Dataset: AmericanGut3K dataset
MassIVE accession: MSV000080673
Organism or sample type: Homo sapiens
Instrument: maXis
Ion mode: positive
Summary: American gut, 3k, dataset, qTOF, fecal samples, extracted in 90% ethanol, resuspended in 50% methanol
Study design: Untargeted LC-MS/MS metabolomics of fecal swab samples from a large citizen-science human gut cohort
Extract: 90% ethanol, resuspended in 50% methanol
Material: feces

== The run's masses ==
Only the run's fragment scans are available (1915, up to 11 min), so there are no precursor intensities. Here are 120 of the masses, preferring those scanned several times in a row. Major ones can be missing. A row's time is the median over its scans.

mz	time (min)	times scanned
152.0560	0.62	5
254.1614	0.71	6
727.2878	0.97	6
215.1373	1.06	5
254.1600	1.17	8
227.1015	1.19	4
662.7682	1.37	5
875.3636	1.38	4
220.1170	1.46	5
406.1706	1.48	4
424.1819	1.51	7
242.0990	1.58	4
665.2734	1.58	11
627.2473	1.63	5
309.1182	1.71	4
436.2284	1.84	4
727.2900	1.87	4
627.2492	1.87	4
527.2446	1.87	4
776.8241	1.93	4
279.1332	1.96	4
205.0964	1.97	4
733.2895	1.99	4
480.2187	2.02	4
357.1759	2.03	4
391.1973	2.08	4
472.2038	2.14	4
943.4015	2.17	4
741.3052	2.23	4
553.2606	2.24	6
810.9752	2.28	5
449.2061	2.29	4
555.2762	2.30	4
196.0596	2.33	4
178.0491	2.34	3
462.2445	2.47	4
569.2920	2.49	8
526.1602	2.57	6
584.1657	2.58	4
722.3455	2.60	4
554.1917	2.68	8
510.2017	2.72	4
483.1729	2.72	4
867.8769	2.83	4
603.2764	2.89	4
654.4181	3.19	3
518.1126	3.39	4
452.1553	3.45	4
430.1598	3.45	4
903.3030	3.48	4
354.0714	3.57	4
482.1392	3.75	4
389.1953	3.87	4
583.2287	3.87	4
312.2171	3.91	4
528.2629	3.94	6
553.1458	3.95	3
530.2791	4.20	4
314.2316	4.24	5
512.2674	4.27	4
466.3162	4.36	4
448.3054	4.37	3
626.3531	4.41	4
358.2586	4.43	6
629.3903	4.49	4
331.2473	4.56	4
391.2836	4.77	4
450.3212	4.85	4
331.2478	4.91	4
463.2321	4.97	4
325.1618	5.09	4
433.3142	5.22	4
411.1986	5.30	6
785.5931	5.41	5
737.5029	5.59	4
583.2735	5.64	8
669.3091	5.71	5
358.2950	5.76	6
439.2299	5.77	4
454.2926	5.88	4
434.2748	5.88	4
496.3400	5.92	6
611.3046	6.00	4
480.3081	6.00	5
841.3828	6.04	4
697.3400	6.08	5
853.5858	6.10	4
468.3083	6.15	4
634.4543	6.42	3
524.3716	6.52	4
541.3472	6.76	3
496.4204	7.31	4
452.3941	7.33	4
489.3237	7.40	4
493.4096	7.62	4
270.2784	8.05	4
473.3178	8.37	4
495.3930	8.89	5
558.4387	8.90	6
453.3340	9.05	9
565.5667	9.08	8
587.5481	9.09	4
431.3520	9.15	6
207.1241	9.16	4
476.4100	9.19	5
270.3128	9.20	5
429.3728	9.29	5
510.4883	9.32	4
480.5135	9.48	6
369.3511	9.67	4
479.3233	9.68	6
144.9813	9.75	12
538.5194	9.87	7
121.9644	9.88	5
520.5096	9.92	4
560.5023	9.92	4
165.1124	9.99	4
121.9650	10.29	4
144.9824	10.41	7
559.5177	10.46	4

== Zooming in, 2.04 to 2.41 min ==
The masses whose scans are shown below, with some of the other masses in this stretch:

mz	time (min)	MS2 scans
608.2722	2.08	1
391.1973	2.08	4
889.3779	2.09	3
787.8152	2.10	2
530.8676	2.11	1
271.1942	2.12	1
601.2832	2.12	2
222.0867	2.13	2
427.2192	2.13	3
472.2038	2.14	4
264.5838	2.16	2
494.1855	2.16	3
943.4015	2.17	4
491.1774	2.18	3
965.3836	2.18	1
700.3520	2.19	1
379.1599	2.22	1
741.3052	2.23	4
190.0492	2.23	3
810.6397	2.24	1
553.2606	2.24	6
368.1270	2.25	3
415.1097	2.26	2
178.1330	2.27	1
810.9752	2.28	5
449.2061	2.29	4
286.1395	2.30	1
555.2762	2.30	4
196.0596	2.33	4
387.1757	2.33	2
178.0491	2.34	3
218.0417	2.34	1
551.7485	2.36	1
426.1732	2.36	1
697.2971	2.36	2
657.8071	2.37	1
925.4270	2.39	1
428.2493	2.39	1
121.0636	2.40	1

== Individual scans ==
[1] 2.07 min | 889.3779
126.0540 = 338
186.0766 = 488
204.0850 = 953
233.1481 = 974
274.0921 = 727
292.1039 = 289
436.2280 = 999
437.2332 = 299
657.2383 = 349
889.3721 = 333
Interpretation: Ion formula probably C35H61N4O22+.
Peak formulas, by exact mass:
  126.0540 C6H8NO2+
  186.0766 C11H10N2O+•
  204.0850 C8H14NO5+
  233.1481 C10H21N2O4+
  889.3721 C35H61N4O22+ precursor

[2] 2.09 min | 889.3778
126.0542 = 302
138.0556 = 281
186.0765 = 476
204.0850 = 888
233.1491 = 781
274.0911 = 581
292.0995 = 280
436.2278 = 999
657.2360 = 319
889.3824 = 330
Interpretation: Ion formula probably C35H61N4O22+.
Peak formulas, by exact mass:
  126.0542 C6H8NO2+
  186.0765 C11H10N2O+•
  204.0850 C8H14NO5+
  233.1491 C10H21N2O4+
  274.0911 C11H16NO7+
  292.0995 C11H18NO8+

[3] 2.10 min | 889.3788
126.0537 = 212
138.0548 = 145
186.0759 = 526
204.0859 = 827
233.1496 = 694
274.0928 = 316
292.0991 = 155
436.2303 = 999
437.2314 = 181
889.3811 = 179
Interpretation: Ion formula probably C35H61N4O22+.
Peak formulas, by exact mass:
  126.0537 C6H8NO2+
  138.0548 C7H8NO2+
  186.0759 C8H12NO4+
  204.0859 C8H14NO5+
  233.1496 C10H21N2O4+
  274.0928 C14H14N2O4+•
  436.2303 C23H34NO7+
  889.3811 C35H61N4O22+ precursor

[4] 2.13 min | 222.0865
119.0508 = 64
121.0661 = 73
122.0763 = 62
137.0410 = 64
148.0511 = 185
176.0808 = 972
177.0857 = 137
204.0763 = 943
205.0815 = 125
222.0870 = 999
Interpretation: C10H12N3O3+; most likely C10H11N3O3 as [M+H]+. No structure assigned.
Candidates for C10H11N3O3 [M+H]+, with the chance of each:
  4-(3-oxo-[1,2,4]triazolo[4,3-a]pyridin-2-yl)butanoic acid, O=C(O)CCCn1nc2ccccn2c1=O (in silico): 12%
  not listed: 88%
Peak formulas, by exact mass:
  148.0511 C9H8O2+•
  176.0808 C9H10N3O+ (CH2O2 lost)
  204.0763 C10H10N3O2+ (H2O lost)
  222.0870 C10H12N3O3+ precursor

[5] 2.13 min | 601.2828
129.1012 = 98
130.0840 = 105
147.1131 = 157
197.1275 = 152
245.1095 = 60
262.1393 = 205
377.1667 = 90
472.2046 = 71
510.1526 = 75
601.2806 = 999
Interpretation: No confident formula. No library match.

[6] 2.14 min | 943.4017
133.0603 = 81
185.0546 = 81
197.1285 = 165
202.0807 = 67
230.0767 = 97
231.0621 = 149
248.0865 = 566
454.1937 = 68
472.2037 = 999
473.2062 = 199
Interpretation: C38H59N10O18+; most likely C19H29N5O9 as [2M+H]+. No structure assigned. Another ion of the same compound would help confirm this.
Peak formulas, by exact mass:
  133.0603 C4H9N2O3+
  197.1285 C10H17N2O2+

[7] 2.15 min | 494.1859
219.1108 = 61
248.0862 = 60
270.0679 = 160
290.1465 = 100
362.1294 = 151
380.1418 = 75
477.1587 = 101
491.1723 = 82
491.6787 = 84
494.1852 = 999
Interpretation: Comes out with scan 6, and the two masses fit one molecule, C19H29N5O9, as [2M+H]+ there and [M+Na]+ here. So this ion is probably C19H29N5NaO9+.
Peak formulas, by exact mass:
  219.1108 C12H15N2O2+
  477.1587 C19H26N4NaO9+ (NH3 lost)
  494.1852 C19H29N5NaO9+ precursor

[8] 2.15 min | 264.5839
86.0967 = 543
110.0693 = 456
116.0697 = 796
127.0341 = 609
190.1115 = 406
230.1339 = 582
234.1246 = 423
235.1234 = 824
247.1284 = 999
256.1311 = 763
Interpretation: No confident formula. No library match.

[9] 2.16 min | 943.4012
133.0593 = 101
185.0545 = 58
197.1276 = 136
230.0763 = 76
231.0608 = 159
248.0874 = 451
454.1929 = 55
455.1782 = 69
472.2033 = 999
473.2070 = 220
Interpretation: C38H59N10O18+; most likely C19H29N5O9 as [2M+H]+. No structure assigned. Another ion of the same compound would help confirm this.
Peak formulas, by exact mass:
  133.0593 C4H9N2O3+
  197.1276 C10H17N2O2+

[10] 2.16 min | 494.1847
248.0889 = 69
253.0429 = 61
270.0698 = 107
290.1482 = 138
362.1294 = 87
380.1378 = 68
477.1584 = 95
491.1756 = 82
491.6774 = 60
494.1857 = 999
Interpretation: Comes out with scan 6, and the two masses fit one molecule, C19H29N5O9, as [2M+H]+ there and [M+Na]+ here. So this ion is probably C19H29N5NaO9+.
Peak formulas, by exact mass:
  477.1584 C19H26N4NaO9+ (NH3 lost)
  494.1857 C19H29N5NaO9+ precursor

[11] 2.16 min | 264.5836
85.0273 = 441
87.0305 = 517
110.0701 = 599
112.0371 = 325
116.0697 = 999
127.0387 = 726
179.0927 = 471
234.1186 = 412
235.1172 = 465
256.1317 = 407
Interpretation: No confident formula. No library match.

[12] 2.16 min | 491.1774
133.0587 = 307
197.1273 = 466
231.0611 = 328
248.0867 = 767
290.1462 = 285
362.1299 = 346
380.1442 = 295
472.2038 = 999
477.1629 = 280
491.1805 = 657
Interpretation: Mass differences fit C5H7NO3 to 362.1299. No confident formula. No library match.

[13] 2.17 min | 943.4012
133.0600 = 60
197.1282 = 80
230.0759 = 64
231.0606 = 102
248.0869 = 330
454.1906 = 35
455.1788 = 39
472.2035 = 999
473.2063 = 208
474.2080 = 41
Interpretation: C38H59N10O18+; most likely C19H29N5O9 as [2M+H]+. No structure assigned. Another ion of the same compound would help confirm this.
Peak formulas, by exact mass:
  133.0600 C4H9N2O3+
  197.1282 C10H17N2O2+

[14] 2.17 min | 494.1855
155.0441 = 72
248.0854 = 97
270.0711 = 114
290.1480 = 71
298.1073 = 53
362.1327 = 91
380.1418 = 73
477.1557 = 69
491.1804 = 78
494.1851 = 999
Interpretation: Elutes with scan 6, and together they fit one molecule, C19H29N5O9, as [2M+H]+ there and [M+Na]+ here. So this ion is probably C19H29N5NaO9+.
Peak formulas, by exact mass:
  155.0441 C6H7N2O3+
  248.0854 C8H14N3O6+
  298.1073 C17H16NO4+
  362.1327 C17H20N3O6+
  477.1557 C19H26N4NaO9+ (NH3 lost)

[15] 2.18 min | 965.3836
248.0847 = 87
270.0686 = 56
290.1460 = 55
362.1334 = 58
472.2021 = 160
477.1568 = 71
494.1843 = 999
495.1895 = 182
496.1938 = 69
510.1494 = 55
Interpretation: Elutes with scan 6, and together they fit one molecule, C19H29N5O9, as [2M+H]+ there and [2M+Na]+ here. So this ion is probably C38H58N10NaO18+.

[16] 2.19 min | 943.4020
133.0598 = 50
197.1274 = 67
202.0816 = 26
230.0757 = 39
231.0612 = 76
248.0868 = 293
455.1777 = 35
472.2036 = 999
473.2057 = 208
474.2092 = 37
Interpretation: C38H59N10O18+; most likely C19H29N5O9 as [2M+H]+. No structure assigned. Another ion of the same compound would help confirm this.
Peak formulas, by exact mass:
  133.0598 C4H9N2O3+
  197.1274 C10H17N2O2+

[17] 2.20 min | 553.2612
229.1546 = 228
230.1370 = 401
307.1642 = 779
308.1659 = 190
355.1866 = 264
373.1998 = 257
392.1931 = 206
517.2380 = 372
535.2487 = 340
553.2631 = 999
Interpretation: Mass differences fit H2O to 535.2487, 2 H2O to 517.2380, C12H20O10 to 229.1546. No confident formula. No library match.

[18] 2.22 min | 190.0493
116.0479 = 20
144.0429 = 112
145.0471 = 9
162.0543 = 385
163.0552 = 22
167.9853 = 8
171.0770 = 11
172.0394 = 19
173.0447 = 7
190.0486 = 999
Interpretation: [M+H]+ of C10H7NO3, probably Kynurenic acid, O=C(O)c1cc(=O)c2ccccc2[nH]1. Class: Quinolines and derivatives.
Candidates for C10H7NO3 [M+H]+, with the chance of each:
  Kynurenic acid, O=C(O)c1cc(=O)c2ccccc2[nH]1: 79%
  8-hydroxy-2-quinolinecarboxylic acid, O=C(O)c1ccc2cccc(O)c2n1: 5%
  not listed: 16%
Peak formulas, by exact mass:
  116.0479 C8H6N+ (C2H2O3 lost)
  144.0429 C9H6NO+ (CH2O2 lost)
  162.0543 C9H8NO2+ (CO lost)
  190.0486 C10H8NO3+ precursor

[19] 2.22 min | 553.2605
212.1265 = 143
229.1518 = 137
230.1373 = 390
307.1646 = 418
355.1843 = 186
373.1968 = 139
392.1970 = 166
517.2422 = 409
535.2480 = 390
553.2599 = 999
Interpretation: Ion formula probably C23H41N2O13+.
Peak formulas, by exact mass:
  212.1265 C11H18NO3+
  229.1518 C11H21N2O3+
  230.1373 C11H20NO4+
  355.1843 C17H27N2O6+ (C6H14O7 lost)
  535.2480 C23H39N2O12+ (H2O lost)
  553.2599 C23H41N2O13+ precursor

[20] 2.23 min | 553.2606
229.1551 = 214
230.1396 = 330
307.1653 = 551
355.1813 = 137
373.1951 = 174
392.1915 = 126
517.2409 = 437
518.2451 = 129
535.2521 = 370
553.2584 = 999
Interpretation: Ion formula probably C23H41N2O13+.

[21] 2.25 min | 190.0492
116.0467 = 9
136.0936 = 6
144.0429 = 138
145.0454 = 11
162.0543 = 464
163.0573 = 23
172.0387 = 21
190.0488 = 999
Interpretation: [M+H]+ of C10H7NO3, probably Kynurenic acid, O=C(O)c1cc(=O)c2ccccc2[nH]1. Class: Quinolines and derivatives.
Candidates for C10H7NO3 [M+H]+, with the chance of each:
  Kynurenic acid, O=C(O)c1cc(=O)c2ccccc2[nH]1: 79%
  8-hydroxy-2-quinolinecarboxylic acid, O=C(O)c1ccc2cccc(O)c2n1: 5%
  not listed: 16%
Peak formulas, by exact mass:
  144.0429 C9H6NO+ (CH2O2 lost)
  162.0543 C9H8NO2+ (CO lost)
  172.0387 C10H6NO2+ (H2O lost)
  190.0488 C10H8NO3+ precursor

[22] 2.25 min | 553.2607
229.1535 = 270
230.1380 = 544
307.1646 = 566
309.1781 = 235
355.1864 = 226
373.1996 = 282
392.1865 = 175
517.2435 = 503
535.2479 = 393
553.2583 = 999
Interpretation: Ion formula probably C23H41N2O13+.
Peak formulas, by exact mass:
  229.1535 C11H21N2O3+
  230.1380 C11H20NO4+
  309.1781 C16H25N2O4+
  373.1996 C22H29O5+
  392.1865 C17H30NO9+ (C6H11NO4 lost)
  535.2479 C23H39N2O12+ (H2O lost)
  553.2583 C23H41N2O13+ precursor

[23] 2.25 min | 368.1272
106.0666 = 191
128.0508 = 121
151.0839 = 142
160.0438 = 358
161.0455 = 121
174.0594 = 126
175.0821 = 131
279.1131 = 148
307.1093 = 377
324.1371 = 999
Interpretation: C16H22N3O5S+; most likely C16H21N3O5S as [M+H]+. No structure assigned. Class: Carboxylic acids and derivatives.
Candidates for C16H21N3O5S [M+H]+, with the chance of each:
  CC1(C)SC(C(NC(=O)C(N)c2ccccc2)C(=O)O)NC1C(=O)O: 51%
  not listed: 49%
Peak formulas, by exact mass:
  106.0666 C4H12NS+
  128.0508 C6H10NS+
  279.1131 C14H19N2O2S+ (C2H3NO3 lost)
  307.1093 C15H19N2O3S+ (CH3NO2 lost)
  324.1371 C15H22N3O3S+ (CO2 lost)

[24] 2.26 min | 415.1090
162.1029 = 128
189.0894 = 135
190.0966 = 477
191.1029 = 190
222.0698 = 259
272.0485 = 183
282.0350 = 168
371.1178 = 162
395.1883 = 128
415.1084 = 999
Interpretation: Mass differences fit CO2 to 371.1178. Candidate ion formulas, none certain: C15H19N4O10+, score 0.19. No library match.

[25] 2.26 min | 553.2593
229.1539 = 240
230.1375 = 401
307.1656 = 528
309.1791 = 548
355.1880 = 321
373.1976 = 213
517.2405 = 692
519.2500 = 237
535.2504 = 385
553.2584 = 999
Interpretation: Ion formula probably C23H41N2O13+.

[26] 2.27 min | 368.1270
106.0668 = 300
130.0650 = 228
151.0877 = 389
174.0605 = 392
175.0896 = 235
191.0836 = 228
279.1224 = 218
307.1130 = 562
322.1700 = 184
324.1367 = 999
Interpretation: C16H22N3O5S+; most likely C16H21N3O5S as [M+H]+. No structure assigned. Class: Carboxylic acids and derivatives. This scan alone may not settle the call.
Candidates for C16H21N3O5S [M+H]+, with the chance of each:
  CC1(C)SC(C(NC(=O)C(N)c2ccccc2)C(=O)O)NC1C(=O)O: 46%
  not listed: 54%
Peak formulas, by exact mass:
  106.0668 C4H12NS+
  130.0650 C9H8N+
  151.0877 C5H15N2OS+
  175.0896 C7H15N2OS+ (C9H7NO4 lost)
  307.1130 C14H17N3O5+•
  324.1367 C15H22N3O3S+ (CO2 lost)

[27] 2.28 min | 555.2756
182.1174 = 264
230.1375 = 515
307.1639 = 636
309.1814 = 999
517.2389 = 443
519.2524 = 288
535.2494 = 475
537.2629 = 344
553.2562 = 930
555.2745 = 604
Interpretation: Mass differences fit H2O to 537.2629, 2 H2O to 519.2524. No confident formula. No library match.

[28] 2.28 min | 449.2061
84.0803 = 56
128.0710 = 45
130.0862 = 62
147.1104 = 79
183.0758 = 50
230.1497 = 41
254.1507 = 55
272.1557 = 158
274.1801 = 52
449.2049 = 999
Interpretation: Low-mass fragments fit 130.0862 C6H12NO2+, 84.0803 C5H10N+. Often a marker: 84.0803 (lysine or pipecolate immonium); isomers are possible. No confident formula. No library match.

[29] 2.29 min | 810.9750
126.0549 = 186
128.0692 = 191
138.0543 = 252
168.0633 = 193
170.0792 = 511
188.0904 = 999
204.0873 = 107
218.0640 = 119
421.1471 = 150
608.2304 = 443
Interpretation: Low-mass fragments fit 126.0549 C6H8NO2+. No confident formula. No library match.

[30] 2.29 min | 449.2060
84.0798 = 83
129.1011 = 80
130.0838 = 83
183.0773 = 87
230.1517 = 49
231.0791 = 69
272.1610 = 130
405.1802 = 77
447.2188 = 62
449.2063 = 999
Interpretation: Low-mass fragments fit 84.0798 C5H10N+. Often a marker: 84.0798 (lysine or pipecolate immonium); isomers are possible. No confident formula. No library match.

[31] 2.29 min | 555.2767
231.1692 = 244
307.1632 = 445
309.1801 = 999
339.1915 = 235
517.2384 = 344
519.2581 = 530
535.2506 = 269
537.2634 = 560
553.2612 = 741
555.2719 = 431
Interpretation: Mass differences fit H2O to 537.2634, C12H20O10 to 231.1692. No confident formula. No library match.

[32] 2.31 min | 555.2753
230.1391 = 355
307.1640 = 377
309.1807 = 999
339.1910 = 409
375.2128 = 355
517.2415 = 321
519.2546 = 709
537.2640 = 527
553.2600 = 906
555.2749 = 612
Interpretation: Mass differences fit H2O to 537.2640. No confident formula. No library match.

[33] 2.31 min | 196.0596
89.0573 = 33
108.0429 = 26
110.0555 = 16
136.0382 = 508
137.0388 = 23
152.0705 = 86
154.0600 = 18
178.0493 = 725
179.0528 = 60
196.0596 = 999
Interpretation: Composition C9H10NO4+; not identified further.
Peak formulas, by exact mass:
  136.0382 C7H6NO2+ (C2H4O2 lost)
  152.0705 C8H10NO2+ (CO2 lost)
  178.0493 C9H8NO3+ (H2O lost)
  196.0596 C9H10NO4+ precursor

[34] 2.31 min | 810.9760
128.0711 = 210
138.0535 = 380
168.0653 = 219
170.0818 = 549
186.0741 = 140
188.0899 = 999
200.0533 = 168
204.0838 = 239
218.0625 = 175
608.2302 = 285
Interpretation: No confident formula. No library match.

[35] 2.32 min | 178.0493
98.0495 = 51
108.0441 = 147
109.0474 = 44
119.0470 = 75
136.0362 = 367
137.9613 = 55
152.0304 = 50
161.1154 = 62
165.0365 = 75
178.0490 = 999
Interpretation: Composition C9H8NO3+; not identified further. This scan alone may not settle the call.

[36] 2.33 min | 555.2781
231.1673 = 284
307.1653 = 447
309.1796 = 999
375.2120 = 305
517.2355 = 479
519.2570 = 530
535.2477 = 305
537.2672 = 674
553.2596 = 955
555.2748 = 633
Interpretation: Mass differences fit C6H12O6 to 375.2120. No confident formula. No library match.

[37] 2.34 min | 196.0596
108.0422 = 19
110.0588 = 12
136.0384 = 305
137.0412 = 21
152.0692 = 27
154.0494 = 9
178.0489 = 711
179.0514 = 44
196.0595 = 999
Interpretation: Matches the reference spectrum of N-Acetyl Mesalazine. Formula C9H9NO4, ion [M+H]+, structure CC(=O)Nc1ccc(O)c(C(=O)O)c1. Isomers are not excluded. Compound class: Benzenoids > Benzene and substituted derivatives.
Peak formulas, by exact mass:
  136.0384 C7H6NO2+ (C2H4O2 lost)
  152.0692 C8H10NO2+ (CO2 lost)
  154.0494 C7H8NO3+ (C2H2O lost)
  178.0489 C9H8NO3+ (H2O lost)
  196.0595 C9H10NO4+ precursor

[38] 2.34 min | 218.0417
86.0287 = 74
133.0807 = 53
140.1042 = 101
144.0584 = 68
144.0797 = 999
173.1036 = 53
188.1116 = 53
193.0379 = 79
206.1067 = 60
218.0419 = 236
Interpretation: Comes out with scan 37, and the two masses fit one molecule, C9H9NO4, as [M+H]+ there and [M+Na]+ here. The ion is then C9H9NNaO4+.

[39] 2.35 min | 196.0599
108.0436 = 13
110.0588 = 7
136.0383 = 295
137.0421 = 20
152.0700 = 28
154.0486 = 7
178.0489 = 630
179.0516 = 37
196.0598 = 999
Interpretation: Composition C9H10NO4+; not identified further.
Peak formulas, by exact mass:
  136.0383 C7H6NO2+ (C2H4O2 lost)
  152.0700 C8H10NO2+ (CO2 lost)
  178.0489 C9H8NO3+ (H2O lost)
  196.0598 C9H10NO4+ precursor

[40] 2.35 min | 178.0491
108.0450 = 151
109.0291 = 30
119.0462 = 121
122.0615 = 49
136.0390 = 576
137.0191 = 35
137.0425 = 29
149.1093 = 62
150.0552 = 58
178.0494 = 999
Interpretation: Appears at about the same time as scan 37, and the two masses fit one molecule, C9H9NO4, as [M+H]+ there and [M+H-H2O]+ here. The ion is then C9H8NO3+.
Candidates for C9H9NO4 [M+H-H2O]+, with the chance of each:
  N-Acetyl Mesalazine, CC(=O)Nc1ccc(O)c(C(=O)O)c1: 11%
  not listed: 89%
Peak formulas, by exact mass:
  136.0390 C7H6NO2+ (C2H2O lost)
  178.0494 C9H8NO3+ precursor

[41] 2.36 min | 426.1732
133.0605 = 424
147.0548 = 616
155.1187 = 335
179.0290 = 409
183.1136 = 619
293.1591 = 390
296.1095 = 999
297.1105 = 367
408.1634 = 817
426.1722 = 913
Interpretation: No confident formula. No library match.

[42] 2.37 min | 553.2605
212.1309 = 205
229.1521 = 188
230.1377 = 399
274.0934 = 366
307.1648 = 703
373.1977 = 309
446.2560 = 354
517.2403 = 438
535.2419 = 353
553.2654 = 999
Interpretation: Mass differences fit C6H12O6 to 373.1977, C12H20O10 to 229.1521. No confident formula. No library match.

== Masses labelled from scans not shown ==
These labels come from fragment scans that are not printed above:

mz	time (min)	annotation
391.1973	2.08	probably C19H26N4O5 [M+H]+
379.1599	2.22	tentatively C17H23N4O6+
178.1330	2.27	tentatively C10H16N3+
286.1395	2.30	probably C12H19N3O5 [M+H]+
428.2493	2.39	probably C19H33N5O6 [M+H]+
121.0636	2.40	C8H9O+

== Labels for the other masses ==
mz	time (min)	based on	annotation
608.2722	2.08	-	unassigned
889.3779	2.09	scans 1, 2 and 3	tentatively C35H61N4O22+
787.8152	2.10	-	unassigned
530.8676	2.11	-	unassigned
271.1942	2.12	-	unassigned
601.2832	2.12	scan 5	unassigned
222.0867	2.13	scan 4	probably C10H11N3O3 [M+H]+
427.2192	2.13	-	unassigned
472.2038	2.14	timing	probably [M+H]+ of the molecule that gives 494.1855 (C19H29N5O9)
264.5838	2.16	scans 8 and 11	unassigned
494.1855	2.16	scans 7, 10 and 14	probably C19H29N5O9 [M+Na]+
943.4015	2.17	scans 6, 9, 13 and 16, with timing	probably [2M+H]+ of the molecule that gives 494.1855 (C19H29N5O9)
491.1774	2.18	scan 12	unassigned
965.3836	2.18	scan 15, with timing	probably [2M+Na]+ of the molecule that gives 494.1855 (C19H29N5O9)
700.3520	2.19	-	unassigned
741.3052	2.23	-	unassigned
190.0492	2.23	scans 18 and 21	likely Kynurenic acid, C10H7NO3 [M+H]+
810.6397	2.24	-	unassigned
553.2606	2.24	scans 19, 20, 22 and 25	tentatively C23H41N2O13+
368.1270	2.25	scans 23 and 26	probably C16H21N3O5S [M+H]+
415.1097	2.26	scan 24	unassigned
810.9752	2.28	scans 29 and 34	unassigned
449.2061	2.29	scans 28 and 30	unassigned
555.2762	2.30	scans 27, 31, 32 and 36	unassigned
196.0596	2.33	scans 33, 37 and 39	putatively N-Acetyl Mesalazine, C9H9NO4 [M+H]+
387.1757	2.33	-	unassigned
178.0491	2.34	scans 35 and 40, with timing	probably [M+H-H2O]+ of the molecule that gives 196.0596 (putatively N-Acetyl Mesalazine)
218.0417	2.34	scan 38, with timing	probably [M+Na]+ of the molecule that gives 196.0596 (putatively N-Acetyl Mesalazine)
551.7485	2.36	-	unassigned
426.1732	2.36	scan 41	unassigned
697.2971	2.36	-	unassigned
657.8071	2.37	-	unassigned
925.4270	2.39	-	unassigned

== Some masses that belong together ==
- At 2.16 min, 4 masses probably come from one molecule, C19H29N5O9: 494.1855 [M+Na]+, 472.2038 [M+H]+, 943.4015 [2M+H]+ and 965.3836 [2M+Na]+.
- At 2.33 min, 3 masses probably come from one molecule, putatively N-Acetyl Mesalazine (C9H9NO4): 196.0596 [M+H]+, 218.0417 [M+Na]+ and 178.0491 [M+H-H2O]+.